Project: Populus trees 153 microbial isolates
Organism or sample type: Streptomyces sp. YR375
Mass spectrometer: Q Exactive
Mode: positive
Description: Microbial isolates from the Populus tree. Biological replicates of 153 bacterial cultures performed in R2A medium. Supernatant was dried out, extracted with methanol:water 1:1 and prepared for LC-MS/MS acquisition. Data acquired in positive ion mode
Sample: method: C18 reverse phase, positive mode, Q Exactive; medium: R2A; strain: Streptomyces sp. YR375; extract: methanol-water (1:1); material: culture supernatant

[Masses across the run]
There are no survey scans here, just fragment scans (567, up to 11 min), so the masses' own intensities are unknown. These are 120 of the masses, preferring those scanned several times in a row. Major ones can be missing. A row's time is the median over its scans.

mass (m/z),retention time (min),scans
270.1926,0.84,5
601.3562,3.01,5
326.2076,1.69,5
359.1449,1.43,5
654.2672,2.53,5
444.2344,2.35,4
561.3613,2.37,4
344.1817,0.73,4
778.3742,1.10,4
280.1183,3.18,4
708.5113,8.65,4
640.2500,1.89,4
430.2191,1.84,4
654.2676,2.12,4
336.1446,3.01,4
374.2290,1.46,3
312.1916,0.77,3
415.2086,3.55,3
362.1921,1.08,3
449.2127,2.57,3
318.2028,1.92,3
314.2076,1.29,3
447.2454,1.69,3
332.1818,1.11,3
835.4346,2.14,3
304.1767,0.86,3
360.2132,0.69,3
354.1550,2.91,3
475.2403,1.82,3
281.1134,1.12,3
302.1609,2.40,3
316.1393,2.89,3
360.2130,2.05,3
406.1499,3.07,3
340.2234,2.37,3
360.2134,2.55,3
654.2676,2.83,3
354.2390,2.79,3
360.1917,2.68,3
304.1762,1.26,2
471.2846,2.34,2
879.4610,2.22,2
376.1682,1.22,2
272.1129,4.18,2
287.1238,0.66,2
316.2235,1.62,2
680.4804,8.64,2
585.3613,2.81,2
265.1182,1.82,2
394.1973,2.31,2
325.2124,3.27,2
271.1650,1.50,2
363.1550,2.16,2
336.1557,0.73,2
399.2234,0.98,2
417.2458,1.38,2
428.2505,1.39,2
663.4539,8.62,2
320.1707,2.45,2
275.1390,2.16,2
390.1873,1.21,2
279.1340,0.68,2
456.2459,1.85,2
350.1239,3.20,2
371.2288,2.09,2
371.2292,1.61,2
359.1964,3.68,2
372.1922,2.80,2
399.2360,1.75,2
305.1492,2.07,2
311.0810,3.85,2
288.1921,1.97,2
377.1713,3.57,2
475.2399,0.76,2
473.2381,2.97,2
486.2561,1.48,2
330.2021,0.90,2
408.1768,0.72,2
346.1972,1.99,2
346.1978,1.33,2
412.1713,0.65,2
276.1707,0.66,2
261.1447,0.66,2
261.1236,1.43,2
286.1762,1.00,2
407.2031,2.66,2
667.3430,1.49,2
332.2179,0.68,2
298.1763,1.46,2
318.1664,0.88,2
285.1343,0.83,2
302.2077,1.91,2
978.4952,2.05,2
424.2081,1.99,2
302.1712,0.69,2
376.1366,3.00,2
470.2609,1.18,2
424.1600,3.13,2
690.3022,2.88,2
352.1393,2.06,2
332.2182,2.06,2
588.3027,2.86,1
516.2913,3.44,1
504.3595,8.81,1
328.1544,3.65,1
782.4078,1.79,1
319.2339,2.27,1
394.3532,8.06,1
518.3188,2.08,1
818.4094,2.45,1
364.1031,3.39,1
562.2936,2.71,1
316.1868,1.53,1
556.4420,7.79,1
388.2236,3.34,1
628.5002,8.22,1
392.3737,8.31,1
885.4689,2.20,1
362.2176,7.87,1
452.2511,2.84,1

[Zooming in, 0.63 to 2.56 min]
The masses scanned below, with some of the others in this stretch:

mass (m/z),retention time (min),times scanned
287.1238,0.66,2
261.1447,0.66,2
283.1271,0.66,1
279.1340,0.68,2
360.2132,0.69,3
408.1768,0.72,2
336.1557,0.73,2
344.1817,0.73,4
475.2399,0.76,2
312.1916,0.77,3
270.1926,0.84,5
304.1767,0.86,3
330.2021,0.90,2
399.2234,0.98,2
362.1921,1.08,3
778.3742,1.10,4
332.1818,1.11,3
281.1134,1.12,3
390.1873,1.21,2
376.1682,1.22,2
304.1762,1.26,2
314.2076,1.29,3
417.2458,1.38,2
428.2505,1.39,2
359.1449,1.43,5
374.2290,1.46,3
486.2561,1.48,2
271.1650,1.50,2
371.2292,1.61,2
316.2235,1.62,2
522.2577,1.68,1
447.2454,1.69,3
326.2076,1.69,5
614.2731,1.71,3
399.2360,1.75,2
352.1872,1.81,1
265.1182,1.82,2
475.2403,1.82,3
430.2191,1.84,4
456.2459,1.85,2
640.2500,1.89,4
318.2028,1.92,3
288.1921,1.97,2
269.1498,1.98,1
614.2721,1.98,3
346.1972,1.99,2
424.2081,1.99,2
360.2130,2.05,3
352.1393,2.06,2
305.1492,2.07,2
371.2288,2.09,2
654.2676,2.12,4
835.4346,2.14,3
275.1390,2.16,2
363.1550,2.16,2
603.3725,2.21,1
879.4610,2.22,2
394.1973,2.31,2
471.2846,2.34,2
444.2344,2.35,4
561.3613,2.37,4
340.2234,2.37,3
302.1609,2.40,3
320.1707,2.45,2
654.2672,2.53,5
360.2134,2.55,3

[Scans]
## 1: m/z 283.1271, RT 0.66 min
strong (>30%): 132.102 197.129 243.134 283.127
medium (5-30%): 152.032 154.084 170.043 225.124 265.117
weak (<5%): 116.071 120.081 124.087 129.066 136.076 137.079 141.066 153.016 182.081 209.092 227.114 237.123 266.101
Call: C11H20N2NaO5+; most likely C11H20N2O5 as [M+Na]+. No structure assigned. Estimated probability 0.99. Class: Carboxylic acids and derivatives.
Fragment ions:
- 283.127: C11H20N2NaO5+ precursor
- 266.101: C11H17NNaO5+ (loss of NH3)
- 265.117: C11H18N2NaO4+ (loss of H2O)
- 243.134: C11H19N2O4+ (loss of HNaO)
- 225.124: C11H17N2O3+
- 197.129: C10H17N2O2+ (loss of CH3NaO3)
- 170.043: C5H9NNaO4+
- 154.084: C6H13NNaO2+
- 152.032: C5H7NNaO3+
- 141.066: C6H9N2O2+
- 132.102: C6H14NO2+
- 129.066: C5H9N2O2+

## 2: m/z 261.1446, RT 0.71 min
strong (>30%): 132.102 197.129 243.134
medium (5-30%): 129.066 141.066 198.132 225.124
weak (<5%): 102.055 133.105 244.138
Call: Elutes with scan 1, and together they fit one molecule, C11H20N2O5, as [M+Na]+ there and [M+H]+ here. Tentatively Glu-Leu, CC(C)CC(NC(=O)C(N)CCC(=O)O)C(=O)O or a related isomer (C11H20N2O5, [M+H]+). Estimated probability 0.50. Class: Carboxylic acids and derivatives.
Ranked candidates for C11H20N2O5 [M+H]+:
- Glu-Leu, CC(C)CC(NC(=O)C(N)CCC(=O)O)C(=O)O (0.34)
- glutamylisoleucine, CCC(C)C(NC(=O)C(N)CCC(=O)O)C(=O)O (0.05)
- something else (0.61)
Fragment ions:
- 243.134: C11H19N2O4+ (loss of H2O)
- 225.124: C11H17N2O3+ (loss of 2 H2O)
- 197.129: C10H17N2O2+ (loss of CH2O2 + H2O)
- 141.066: C6H9N2O2+
- 132.102: C6H14NO2+
- 129.066: C5H9N2O2+

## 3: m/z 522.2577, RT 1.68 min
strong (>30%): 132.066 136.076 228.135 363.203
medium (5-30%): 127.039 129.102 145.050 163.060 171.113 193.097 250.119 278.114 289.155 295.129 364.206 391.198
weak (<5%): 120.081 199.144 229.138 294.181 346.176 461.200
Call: C24H36N5O8+; most likely C24H35N5O8 as [M+H]+. No structure assigned. Estimated probability 0.97.
Fragment ions:
- 391.198: C19H27N4O5+
- 346.176: C18H24N3O4+
- 295.129: C14H19N2O5+
- 294.181: C15H24N3O3+
- 289.155: C16H21N2O3+
- 278.114: C13H16N3O4+
- 250.119: C12H16N3O3+
- 228.135: C10H18N3O3+
- 193.097: C10H13N2O2+
- 171.113: C8H15N2O2+
- 163.060: C6H11O5+
- 145.050: C6H9O4+
- 136.076: C8H10NO+
- 132.066: C5H10NO3+
- 129.102: C6H13N2O+
- 127.039: C6H7O3+
- 120.081: C8H10N+

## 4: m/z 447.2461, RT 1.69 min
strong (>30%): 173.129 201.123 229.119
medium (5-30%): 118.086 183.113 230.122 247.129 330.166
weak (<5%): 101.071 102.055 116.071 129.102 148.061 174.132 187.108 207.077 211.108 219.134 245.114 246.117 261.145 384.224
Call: Best ion formula, uncertain: C19H35N4O8+. This scan alone may not settle the call. Estimated probability 0.67.
Fragment ions:
- 330.166: C14H24N3O6+
- 247.129: C10H19N2O5+
- 229.119: C10H17N2O4+
- 211.108: C10H15N2O3+
- 201.123: C9H17N2O3+
- 187.108: C8H15N2O3+
- 183.113: C9H15N2O2+
- 173.129: C8H17N2O2+
- 129.102: C6H13N2O+
- 118.086: C5H12NO2+

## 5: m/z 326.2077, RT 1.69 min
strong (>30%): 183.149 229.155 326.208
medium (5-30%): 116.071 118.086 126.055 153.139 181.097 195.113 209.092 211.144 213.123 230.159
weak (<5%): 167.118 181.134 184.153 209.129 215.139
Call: C16H28N3O4+; most likely C16H27N3O4 as [M+H]+. No structure assigned. Estimated probability 0.97. Class: Polypeptides.
Ranked candidates for C16H27N3O4 [M+H]+:
- Pro-Ile-Pro, CCC(C)C(NC(=O)C1CCCN1)C(=O)N1CCCC1C(=O)O (0.20)
- Pro-Pro-Ile, CCC(C)C(NC(=O)C1CCCN1C(=O)C1CCCN1)C(=O)O (0.11)
- Pro-Leu-Pro, CC(C)CC(NC(=O)C1CCCN1)C(=O)N1CCCC1C(=O)O (0.08)
- Pro-Pro-Leu, CC(C)CC(NC(=O)C1CCCN1C(=O)C1CCCN1)C(=O)O (0.05)
- something else (0.56)
Fragment ions:
- 326.208: C16H28N3O4+ precursor
- 229.155: C11H21N2O3+ (loss of C5H7NO)
- 213.123: C10H17N2O3+
- 211.144: C11H19N2O2+
- 209.129: C11H17N2O2+
- 209.092: C10H13N2O3+
- 195.113: C10H15N2O2+
- 183.149: C10H19N2O+
- 181.097: C9H13N2O2+
- 153.139: C9H17N2+
- 126.055: C6H8NO2+
- 118.086: C5H12NO2+
- 116.071: C5H10NO2+

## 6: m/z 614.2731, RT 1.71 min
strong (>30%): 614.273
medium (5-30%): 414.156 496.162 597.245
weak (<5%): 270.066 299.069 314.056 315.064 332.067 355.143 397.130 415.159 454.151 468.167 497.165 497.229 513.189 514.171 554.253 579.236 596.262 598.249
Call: Neutral losses: NH3 to 597.245, H2O to 596.262. Candidate ion formulas, none certain: C31H40N3O10+, score 0.11.

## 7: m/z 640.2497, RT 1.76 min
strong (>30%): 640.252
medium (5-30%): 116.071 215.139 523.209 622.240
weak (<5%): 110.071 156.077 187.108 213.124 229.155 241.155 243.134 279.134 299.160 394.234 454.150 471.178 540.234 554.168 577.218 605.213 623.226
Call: Neutral losses: H2O to 622.240, H2O + NH3 to 605.213. Candidate ion formulas, none certain: C32H38N3O11+, score 0.66. If right, neutral C32H37N3O11, [M+H]+. If C32H38N3O11+: fragment formulas: 623.226 C32H35N2O11+, 622.240 C32H36N3O10+, 605.213 C32H33N2O10+, 577.218 C31H33N2O9+, 540.234 C28H34N3O8+, 523.209 C28H31N2O8+, 471.178 C24H27N2O8+, 454.150 C24H24NO8+, 394.234 C20H32N3O5+, 299.160 C14H23N2O5+, 279.134 C14H19N2O4+, 243.134 C11H19N2O4+, 241.155 C12H21N2O3+, 229.155 C11H21N2O3+, 215.139 C10H19N2O3+, 213.124 C10H17N2O3+, 187.108 C8H15N2O3+, 156.077 C6H10N3O2+, 116.071 C5H10NO2+, 110.071 C5H8N3+.

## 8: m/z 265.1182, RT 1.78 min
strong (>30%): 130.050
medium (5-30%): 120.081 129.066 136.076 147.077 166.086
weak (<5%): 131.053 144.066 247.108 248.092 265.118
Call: [M+H]+ of C13H16N2O4. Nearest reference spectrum Phenylacetylglutamine, N=C(O)CCC(N=C(O)Cc1ccccc1)C(=O)O; the fit is partial, so an isomer is as likely. Belongs to Carboxylic acids and derivatives.
Fragment ions:
- 265.118: C13H17N2O4+ precursor
- 248.092: C13H14NO4+ (loss of NH3)
- 247.108: C13H15N2O3+ (loss of H2O)
- 147.077: C5H11N2O3+
- 136.076: C8H10NO+
- 130.050: C5H8NO3+
- 129.066: C5H9N2O2+

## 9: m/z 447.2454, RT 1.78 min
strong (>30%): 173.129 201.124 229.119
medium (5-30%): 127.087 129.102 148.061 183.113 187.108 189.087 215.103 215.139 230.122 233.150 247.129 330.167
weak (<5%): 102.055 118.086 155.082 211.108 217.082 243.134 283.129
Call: Best ion formula, uncertain: C19H35N4O8+. This scan alone may not settle the call. Estimated probability 0.80.
Fragment ions:
- 330.167: C14H24N3O6+
- 247.129: C10H19N2O5+
- 233.150: C10H21N2O4+
- 229.119: C10H17N2O4+
- 217.082: C8H13N2O5+
- 215.139: C10H19N2O3+
- 215.103: C9H15N2O4+
- 211.108: C10H15N2O3+
- 201.124: C9H17N2O3+
- 189.087: C7H13N2O4+
- 187.108: C8H15N2O3+
- 183.113: C9H15N2O2+
- 173.129: C8H17N2O2+
- 155.082: C7H11N2O2+
- 148.061: C5H10NO4+
- 129.102: C6H13N2O+
- 127.087: C6H11N2O+

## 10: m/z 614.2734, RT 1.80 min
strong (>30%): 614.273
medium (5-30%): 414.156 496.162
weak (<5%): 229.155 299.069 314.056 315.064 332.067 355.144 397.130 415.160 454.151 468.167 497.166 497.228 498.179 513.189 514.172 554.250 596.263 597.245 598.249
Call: Neutral losses: H2O to 596.263.

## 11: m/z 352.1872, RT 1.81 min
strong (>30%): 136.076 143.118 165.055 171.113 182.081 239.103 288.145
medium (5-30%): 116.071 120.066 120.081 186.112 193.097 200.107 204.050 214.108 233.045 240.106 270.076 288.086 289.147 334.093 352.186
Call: C17H26N3O5+; most likely C17H25N3O5 as [M+H]+. No structure assigned. Estimated probability 0.97.
Fragment ions:
- 352.186: C17H26N3O5+ precursor
- 239.103: C11H15N2O4+
- 214.108: C10H16NO4+
- 200.107: C13H14NO+
- 193.097: C10H13N2O2+
- 186.112: C9H16NO3+
- 182.081: C9H12NO3+
- 171.113: C8H15N2O2+
- 165.055: C9H9O3+
- 143.118: C7H15N2O+
- 136.076: C8H10NO+
- 120.081: C8H10N+
- 120.066: C4H10NO3+
- 116.071: C5H10NO2+

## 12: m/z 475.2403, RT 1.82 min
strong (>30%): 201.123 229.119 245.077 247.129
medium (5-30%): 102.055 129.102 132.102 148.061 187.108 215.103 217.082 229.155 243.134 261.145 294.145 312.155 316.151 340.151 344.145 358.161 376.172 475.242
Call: C20H35N4O9+; most likely C20H34N4O9 as [M+H]+. No structure assigned. This scan alone may not settle the call. Estimated probability 0.86.
Fragment ions:
- 475.242: C20H35N4O9+ precursor
- 376.172: C15H26N3O8+ (loss of C5H9NO)
- 358.161: C15H24N3O7+
- 344.145: C14H22N3O7+
- 340.151: C15H22N3O6+
- 316.151: C13H22N3O6+
- 312.155: C14H22N3O5+
- 294.145: C14H20N3O4+
- 261.145: C11H21N2O5+
- 247.129: C10H19N2O5+
- 245.077: C9H13N2O6+
- 243.134: C11H19N2O4+
- 229.155: C11H21N2O3+
- 229.119: C10H17N2O4+
- 217.082: C8H13N2O5+
- 215.103: C9H15N2O4+
- 201.123: C9H17N2O3+
- 187.108: C8H15N2O3+
- 148.061: C5H10NO4+
- 132.102: C6H14NO2+
- 129.102: C6H13N2O+
- 102.055: C4H8NO2+

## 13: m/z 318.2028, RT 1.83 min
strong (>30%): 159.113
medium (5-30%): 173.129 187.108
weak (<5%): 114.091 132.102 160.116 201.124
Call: C14H28N3O5+; most likely C14H27N3O5 as [M+H]+. No structure assigned. Estimated probability 1.00. Class: Carboxylic acids and derivatives.
Ranked candidates for C14H27N3O5 [M+H]+:
- Ser-Val-Leu, CC(C)CC(NC(=O)C(NC(=O)C(N)CO)C(C)C)C(=O)O (0.25)
- Ser-Val-Ile, CCC(C)C(NC(=O)C(NC(=O)C(N)CO)C(C)C)C(=O)O (0.12)
- something else (0.63)
Fragment ions:
- 187.108: C8H15N2O3+
- 173.129: C8H17N2O2+
- 159.113: C7H15N2O2+
- 132.102: C6H14NO2+

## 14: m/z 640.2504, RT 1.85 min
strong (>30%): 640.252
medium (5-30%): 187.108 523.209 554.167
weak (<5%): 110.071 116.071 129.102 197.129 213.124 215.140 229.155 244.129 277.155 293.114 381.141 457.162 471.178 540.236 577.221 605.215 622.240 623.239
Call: Neutral losses: H2O to 622.240. Candidate ion formulas, none certain: C32H38N3O11+, score 0.52. If right, neutral C32H37N3O11, [M+H]+. If C32H38N3O11+: assigned product ions: 622.240 C32H36N3O10+, 605.215 C32H33N2O10+, 577.221 C31H33N2O9+, 554.167 C28H28NO11+, 523.209 C28H31N2O8+, 471.178 C24H27N2O8+, 457.162 C23H25N2O8+, 381.141 C15H25O11+, 293.114 C14H17N2O5+, 277.155 C15H21N2O3+, 244.129 C10H18N3O4+, 229.155 C11H21N2O3+, 215.140 C10H19N2O3+, 213.124 C10H17N2O3+, 197.129 C10H17N2O2+, 187.108 C8H15N2O3+, 129.102 C6H13N2O+, 116.071 C5H10NO2+, 110.071 C5H8N3+.

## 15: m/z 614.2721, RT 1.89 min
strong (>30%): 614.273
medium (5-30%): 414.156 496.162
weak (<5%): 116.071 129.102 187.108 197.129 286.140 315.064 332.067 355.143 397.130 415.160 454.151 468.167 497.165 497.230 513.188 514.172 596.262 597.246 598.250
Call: Neutral losses: NH3 to 597.246, H2O to 596.262. Candidate ion formulas, none certain: C29H37FN7O7+, score 0.66; C31H40N3O10+, score 0.23; C32H36N7O6+, score 0.10. If C29H37FN7O7+: peaks explained: 597.246 C29H34FN6O7+, 596.262 C29H35FN7O6+, 514.172 C24H25FN5O7+, 513.188 C24H26FN6O6+, 496.162 C24H23FN5O6+, 454.151 C22H21FN5O5+, 355.143 C23H19N2O2+, 197.129 C10H17N2O2+, 187.108 C8H15N2O3+, 129.102 C6H13N2O+, 116.071 C5H10NO2+.

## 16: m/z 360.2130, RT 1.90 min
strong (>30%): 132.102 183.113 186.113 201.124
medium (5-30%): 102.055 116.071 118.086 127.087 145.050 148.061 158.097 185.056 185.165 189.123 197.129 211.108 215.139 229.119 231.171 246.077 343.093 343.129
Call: Tentatively Glu-Val-Leu, CC(C)CC(NC(=O)C(NC(=O)C(N)CCC(=O)O)C(C)C)C(=O)O or a related isomer (C16H29N3O6, [M+H]+). Estimated probability 0.51.
Fragment ions:
- 231.171: C11H23N2O3+
- 229.119: C10H17N2O4+
- 215.139: C10H19N2O3+
- 211.108: C10H15N2O3+
- 201.124: C9H17N2O3+
- 197.129: C10H17N2O2+
- 189.123: C8H17N2O3+
- 186.113: C9H16NO3+
- 185.165: C10H21N2O+
- 185.056: C7H9N2O4+
- 183.113: C9H15N2O2+
- 158.097: C11H12N+
- 148.061: C5H10NO4+
- 145.050: C6H9O4+
- 132.102: C6H14NO2+
- 127.087: C6H11N2O+
- 118.086: C5H12NO2+
- 116.071: C5H10NO2+
- 102.055: C4H8NO2+

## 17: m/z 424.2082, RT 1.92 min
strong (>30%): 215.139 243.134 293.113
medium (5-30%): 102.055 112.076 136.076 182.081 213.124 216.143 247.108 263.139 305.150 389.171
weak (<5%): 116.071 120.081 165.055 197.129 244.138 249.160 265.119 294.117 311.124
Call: Tentatively Ile-Tyr-Glu, CCC(C)C(N)C(=O)NC(Cc1ccc(O)cc1)C(=O)NC(CCC(=O)O)C(=O)O or a related isomer (C20H29N3O7, [M+H]+). Estimated probability 0.52.
Fragment ions:
- 389.171: C20H25N2O6+ (loss of H2O + NH3)
- 311.124: C14H19N2O6+
- 305.150: C16H21N2O4+
- 293.113: C14H17N2O5+
- 263.139: C14H19N2O3+
- 249.160: C14H21N2O2+
- 247.108: C13H15N2O3+
- 243.134: C11H19N2O4+
- 215.139: C10H19N2O3+
- 213.124: C10H17N2O3+
- 197.129: C10H17N2O2+
- 182.081: C9H12NO3+
- 165.055: C9H9O3+
- 136.076: C8H10NO+
- 112.076: C6H10NO+
- 102.055: C4H8NO2+

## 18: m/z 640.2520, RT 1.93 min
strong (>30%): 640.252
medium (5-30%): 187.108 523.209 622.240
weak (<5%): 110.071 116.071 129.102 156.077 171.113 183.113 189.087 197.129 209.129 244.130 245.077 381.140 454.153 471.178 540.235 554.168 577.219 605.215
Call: Neutral losses: H2O to 622.240, H2O + NH3 to 605.215. Candidate ion formulas, none certain: C30H35FN7O8+, score 0.62; C33H34N7O7+, score 0.30. If right, neutral C30H34FN7O8, [M+H]+. If C30H35FN7O8+: fragment formulas: 622.240 C30H33FN7O7+, 605.215 C30H30FN6O7+, 577.219 C29H30FN6O6+, 554.168 C26H25FN5O8+, 454.153 C22H21FN5O5+, 209.129 C11H17N2O2+, 197.129 C10H17N2O2+, 189.087 C7H13N2O4+, 187.108 C8H15N2O3+, 171.113 C8H15N2O2+, 129.102 C6H13N2O+, 116.071 C5H10NO2+, 110.071 C5H8N3+.

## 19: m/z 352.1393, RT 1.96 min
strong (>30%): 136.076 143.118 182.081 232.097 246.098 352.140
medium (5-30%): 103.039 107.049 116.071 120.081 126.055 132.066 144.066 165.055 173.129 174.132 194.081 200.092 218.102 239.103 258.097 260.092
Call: C17H22NO7+; most likely C17H21NO7 as [M+H]+. No structure assigned. Estimated probability 0.84.
Fragment ions:
- 352.140: C17H22NO7+ precursor
- 260.092: C14H14NO4+ (loss of C3H8O3)
- 258.097: C11H16NO6+ (loss of C6H6O)
- 246.098: C10H16NO6+
- 232.097: C13H14NO3+
- 218.102: C9H16NO5+
- 200.092: C9H14NO4+
- 194.081: C10H12NO3+
- 182.081: C9H12NO3+
- 165.055: C9H9O3+
- 144.066: C6H10NO3+
- 136.076: C8H10NO+
- 132.066: C5H10NO3+
- 126.055: C6H8NO2+
- 120.081: C8H10N+
- 116.071: C5H10NO2+
- 107.049: C7H7O+
- 103.039: C4H7O3+

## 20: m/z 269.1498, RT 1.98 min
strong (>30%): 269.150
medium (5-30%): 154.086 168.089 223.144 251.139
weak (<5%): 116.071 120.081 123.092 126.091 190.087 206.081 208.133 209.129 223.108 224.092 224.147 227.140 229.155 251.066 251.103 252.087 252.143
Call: C13H21N2O4+; most likely C13H20N2O4 as [M+H]+. No structure assigned. Estimated probability 0.83.
Fragment ions:
- 269.150: C13H21N2O4+ precursor
- 251.139: C13H19N2O3+ (loss of H2O)
- 227.140: C11H19N2O3+ (loss of C2H2O)
- 224.092: C11H14NO4+ (loss of C2H7N)
- 223.144: C12H19N2O2+ (loss of CH2O2)
- 223.108: C11H15N2O3+ (loss of C2H6O)
- 209.129: C11H17N2O2+ (loss of C2H4O2)
- 208.133: C12H18NO2+ (loss of CH3NO2)
- 206.081: C11H12NO3+
- 190.087: C11H12NO2+
- 168.089: C8H12N2O2+•
- 154.086: C8H12NO2+
- 126.091: C7H12NO+
- 123.092: C7H11N2+
- 120.081: C8H10N+
- 116.071: C5H10NO2+

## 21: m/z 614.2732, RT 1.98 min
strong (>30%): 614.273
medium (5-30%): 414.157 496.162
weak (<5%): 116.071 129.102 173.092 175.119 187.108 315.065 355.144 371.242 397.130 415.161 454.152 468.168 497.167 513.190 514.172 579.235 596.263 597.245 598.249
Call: Neutral losses: H2O to 596.263. Candidate ion formulas, none certain: C29H37FN7O7+, score 0.83; C32H36N7O6+, score 0.17. If C29H37FN7O7+: assigned product ions: 597.245 C29H34FN6O7+, 596.263 C29H35FN7O6+, 579.235 C29H32FN6O6+, 514.172 C24H25FN5O7+, 513.190 C24H26FN6O6+, 496.162 C24H23FN5O6+, 454.152 C22H21FN5O5+, 414.157 C20H21FN5O4+, 355.144 C23H19N2O2+, 187.108 C8H15N2O3+, 175.119 C6H15N4O2+, 173.092 C7H13N2O3+, 129.102 C6H13N2O+, 116.071 C5H10NO2+.

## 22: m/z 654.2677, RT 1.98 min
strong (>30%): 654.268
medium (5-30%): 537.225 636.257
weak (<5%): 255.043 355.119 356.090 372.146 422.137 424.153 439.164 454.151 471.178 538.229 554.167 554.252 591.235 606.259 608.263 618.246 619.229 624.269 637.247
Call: Neutral losses: H2O to 636.257, H2O + NH3 to 619.229, 2 H2O to 618.246, CH2O2 to 608.263.

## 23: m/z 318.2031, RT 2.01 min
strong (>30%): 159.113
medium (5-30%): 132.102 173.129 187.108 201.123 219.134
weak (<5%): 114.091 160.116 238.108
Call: C14H28N3O5+; most likely C14H27N3O5 as [M+H]+. No structure assigned. Estimated probability 1.00. Class: Carboxylic acids and derivatives.
Ranked candidates for C14H27N3O5 [M+H]+:
- Ser-Val-Leu, CC(C)CC(NC(=O)C(NC(=O)C(N)CO)C(C)C)C(=O)O (0.25)
- Ser-Val-Ile, CCC(C)C(NC(=O)C(NC(=O)C(N)CO)C(C)C)C(=O)O (0.12)
- something else (0.63)
Fragment ions:
- 219.134: C9H19N2O4+ (loss of C5H9NO)
- 201.123: C9H17N2O3+
- 187.108: C8H15N2O3+
- 173.129: C8H17N2O2+
- 159.113: C7H15N2O2+
- 132.102: C6H14NO2+

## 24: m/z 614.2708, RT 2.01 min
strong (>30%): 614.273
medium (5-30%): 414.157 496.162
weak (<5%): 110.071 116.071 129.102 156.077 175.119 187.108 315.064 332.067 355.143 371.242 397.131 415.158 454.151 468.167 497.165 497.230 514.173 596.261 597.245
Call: Level 4: C32H38ClF2N5O3 | [M+H]+.
Fragment ions:
- 614.273: C32H39ClF2N5O3+ precursor
- 597.245: C32H36ClF2N4O3+ (loss of NH3)
- 596.261: C32H37ClF2N5O2+ (loss of H2O)
- 497.230: C27H34ClN4O3+
- 468.167: C28H27ClF2O2+•
- 454.151: C25H23ClF2N3O+
- 414.157: C22H25ClN3O3+
- 397.131: C22H22ClN2O3+
- 371.242: C24H31F2N+•
- 332.067: C15H13ClN4O3+•
- 315.064: C15H12ClN4O2+
- 187.108: C8H15N2O3+
- 175.119: C6H15N4O2+
- 156.077: C6H10N3O2+
- 129.102: C6H13N2O+
- 116.071: C5H10NO2+
- 110.071: C5H8N3+

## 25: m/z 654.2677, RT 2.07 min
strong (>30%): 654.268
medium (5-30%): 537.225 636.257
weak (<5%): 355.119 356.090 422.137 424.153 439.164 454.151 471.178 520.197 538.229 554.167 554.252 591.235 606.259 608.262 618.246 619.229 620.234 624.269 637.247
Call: Neutral losses: H2O to 636.257, H2O + NH3 to 619.229, 2 H2O to 618.246, CH2O2 to 608.262.

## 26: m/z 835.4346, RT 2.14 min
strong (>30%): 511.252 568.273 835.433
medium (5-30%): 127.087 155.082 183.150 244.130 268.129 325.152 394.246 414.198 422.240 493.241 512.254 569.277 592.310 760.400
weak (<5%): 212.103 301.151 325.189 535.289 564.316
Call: Best ion formula, uncertain: C37H59N10O12+. Estimated probability 0.75.
Fragment ions:
- 835.433: C37H59N10O12+ precursor
- 760.400: C35H54N9O10+ (loss of C2H5NO2)
- 568.273: C24H38N7O9+
- 268.129: C12H18N3O4+
- 244.130: C10H18N3O4+
- 212.103: C9H14N3O3+
- 183.150: C10H19N2O+
- 155.082: C7H11N2O2+
- 127.087: C6H11N2O+

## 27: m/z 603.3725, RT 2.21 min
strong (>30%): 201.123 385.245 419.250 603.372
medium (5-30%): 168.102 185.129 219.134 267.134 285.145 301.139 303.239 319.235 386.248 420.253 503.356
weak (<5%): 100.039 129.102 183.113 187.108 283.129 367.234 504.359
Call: C27H51N6O9+; most likely C27H50N6O9 as [M+H]+. No structure assigned. Estimated probability 0.99.
Ranked candidates for C27H50N6O9 [M+H]+:
- NCCCCCNC(=O)CCC(=O)N(O)CCCCCNC(=O)CCC(=O)N(O)CCCCCNC(=O)CCC(=O)O (in silico) (0.12)
- something else (0.88)
Fragment ions:
- 603.372: C27H51N6O9+ precursor
- 503.356: C23H47N6O6+
- 419.250: C18H35N4O7+
- 319.235: C14H31N4O4+
- 303.239: C14H31N4O3+
- 301.139: C13H21N2O6+
- 285.145: C13H21N2O5+
- 283.129: C13H19N2O5+
- 267.134: C13H19N2O4+
- 219.134: C9H19N2O4+
- 201.123: C9H17N2O3+
- 185.129: C9H17N2O2+
- 183.113: C9H15N2O2+
- 168.102: C9H14NO2+
- 129.102: C6H13N2O+
- 100.039: C4H6NO2+

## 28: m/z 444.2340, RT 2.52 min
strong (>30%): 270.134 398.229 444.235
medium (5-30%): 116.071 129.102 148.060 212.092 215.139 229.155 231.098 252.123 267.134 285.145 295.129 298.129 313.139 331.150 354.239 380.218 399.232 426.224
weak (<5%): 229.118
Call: C20H34N3O8+; most likely C20H33N3O8 as [M+H]+. No structure assigned. Estimated probability 0.91. Class: Carboxylic acids and derivatives.
Fragment ions:
- 444.235: C20H34N3O8+ precursor
- 426.224: C20H32N3O7+ (loss of H2O)
- 398.229: C19H32N3O6+ (loss of CH2O2)
- 380.218: C19H30N3O5+ (loss of CH2O2 + H2O)
- 354.239: C18H32N3O4+ (loss of C2H2O4)
- 331.150: C14H23N2O7+
- 313.139: C14H21N2O6+
- 298.129: C14H20NO6+
- 295.129: C14H19N2O5+
- 285.145: C13H21N2O5+
- 270.134: C13H20NO5+
- 267.134: C13H19N2O4+
- 252.123: C13H18NO4+
- 231.098: C9H15N2O5+
- 229.155: C11H21N2O3+
- 229.118: C10H17N2O4+
- 215.139: C10H19N2O3+
- 212.092: C10H14NO4+
- 148.060: C5H10NO4+
- 129.102: C6H13N2O+
- 116.071: C5H10NO2+

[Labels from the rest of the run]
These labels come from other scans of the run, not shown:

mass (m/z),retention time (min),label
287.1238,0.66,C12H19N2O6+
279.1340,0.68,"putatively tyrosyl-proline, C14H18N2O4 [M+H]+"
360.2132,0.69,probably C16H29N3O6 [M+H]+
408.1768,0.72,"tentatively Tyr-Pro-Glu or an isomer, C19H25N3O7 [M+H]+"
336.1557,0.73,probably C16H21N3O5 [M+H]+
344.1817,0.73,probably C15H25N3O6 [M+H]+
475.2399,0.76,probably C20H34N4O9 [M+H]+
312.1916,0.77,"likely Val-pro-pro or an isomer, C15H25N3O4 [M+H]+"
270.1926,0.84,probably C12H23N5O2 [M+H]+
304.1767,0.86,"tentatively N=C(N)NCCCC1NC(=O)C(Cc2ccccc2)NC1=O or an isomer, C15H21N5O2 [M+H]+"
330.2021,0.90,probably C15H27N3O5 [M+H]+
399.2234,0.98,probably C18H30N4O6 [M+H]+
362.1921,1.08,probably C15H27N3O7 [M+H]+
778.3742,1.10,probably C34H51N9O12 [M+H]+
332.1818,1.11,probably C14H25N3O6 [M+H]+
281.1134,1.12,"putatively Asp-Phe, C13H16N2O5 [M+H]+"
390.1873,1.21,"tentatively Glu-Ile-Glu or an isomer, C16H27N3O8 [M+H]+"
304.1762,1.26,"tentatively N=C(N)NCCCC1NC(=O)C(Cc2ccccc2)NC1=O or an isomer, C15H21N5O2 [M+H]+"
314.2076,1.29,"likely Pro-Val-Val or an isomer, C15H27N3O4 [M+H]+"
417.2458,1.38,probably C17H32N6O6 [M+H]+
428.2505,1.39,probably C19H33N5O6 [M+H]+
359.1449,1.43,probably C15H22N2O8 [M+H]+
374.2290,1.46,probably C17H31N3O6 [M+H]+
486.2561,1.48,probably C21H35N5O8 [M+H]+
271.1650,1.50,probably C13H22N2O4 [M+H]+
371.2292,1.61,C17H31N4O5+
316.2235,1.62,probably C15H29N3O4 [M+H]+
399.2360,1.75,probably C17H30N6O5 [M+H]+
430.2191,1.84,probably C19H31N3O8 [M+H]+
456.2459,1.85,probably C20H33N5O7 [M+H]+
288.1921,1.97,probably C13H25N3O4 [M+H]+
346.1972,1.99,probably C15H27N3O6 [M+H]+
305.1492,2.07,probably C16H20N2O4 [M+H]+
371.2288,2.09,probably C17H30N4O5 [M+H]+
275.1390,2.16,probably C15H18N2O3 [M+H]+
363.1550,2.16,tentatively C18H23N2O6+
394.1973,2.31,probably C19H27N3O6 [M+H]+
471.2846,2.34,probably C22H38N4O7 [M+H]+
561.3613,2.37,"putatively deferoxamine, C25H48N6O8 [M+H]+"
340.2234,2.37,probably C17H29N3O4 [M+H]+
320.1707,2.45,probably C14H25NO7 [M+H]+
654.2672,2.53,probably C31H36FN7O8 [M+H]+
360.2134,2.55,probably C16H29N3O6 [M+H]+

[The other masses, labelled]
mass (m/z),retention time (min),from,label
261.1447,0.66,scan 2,"tentatively Glu-Leu or an isomer, C11H20N2O5 [M+H]+"
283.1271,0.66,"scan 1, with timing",probably [M+Na]+ of the molecule that gives 261.1447 (tentatively Glu-Leu or an isomer)
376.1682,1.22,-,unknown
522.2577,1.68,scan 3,probably C24H35N5O8 [M+H]+
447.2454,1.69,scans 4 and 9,tentatively C19H35N4O8+
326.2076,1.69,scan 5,probably C16H27N3O4 [M+H]+
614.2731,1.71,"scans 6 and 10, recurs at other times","unknown (perhaps background, or a peak's tail)"
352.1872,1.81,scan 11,probably C17H25N3O5 [M+H]+
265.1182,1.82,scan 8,"tentatively Phenylacetylglutamine or an isomer, C13H16N2O4 [M+H]+"
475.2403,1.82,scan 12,probably C20H34N4O9 [M+H]+
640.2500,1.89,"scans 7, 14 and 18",unknown
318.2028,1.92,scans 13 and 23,probably C14H27N3O5 [M+H]+
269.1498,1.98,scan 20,probably C13H20N2O4 [M+H]+
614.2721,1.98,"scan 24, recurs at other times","probably C32H38ClF2N5O3 [M+H]+ (perhaps background, or a peak's tail)"
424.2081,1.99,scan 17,"tentatively Ile-Tyr-Glu or an isomer, C20H29N3O7 [M+H]+"
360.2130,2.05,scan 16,"tentatively Glu-Val-Leu or an isomer, C16H29N3O6 [M+H]+"
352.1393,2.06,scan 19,probably C17H21NO7 [M+H]+
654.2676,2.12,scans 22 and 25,unknown
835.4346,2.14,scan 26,tentatively C37H59N10O12+
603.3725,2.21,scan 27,probably C27H50N6O9 [M+H]+
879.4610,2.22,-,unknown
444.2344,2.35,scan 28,probably C20H33N3O8 [M+H]+
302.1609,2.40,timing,probably [M+H-H2O]+ of the molecule that gives 320.1707 (C14H25NO7)

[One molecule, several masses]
- At 0.66 min, 2 masses probably come from one molecule, tentatively Glu-Leu or an isomer (C11H20N2O5): 261.1447 [M+H]+ and 283.1271 [M+Na]+.
- At 2.45 min, 2 masses probably come from one molecule, C14H25NO7: 320.1707 [M+H]+ and 302.1609 [M+H-H2O]+.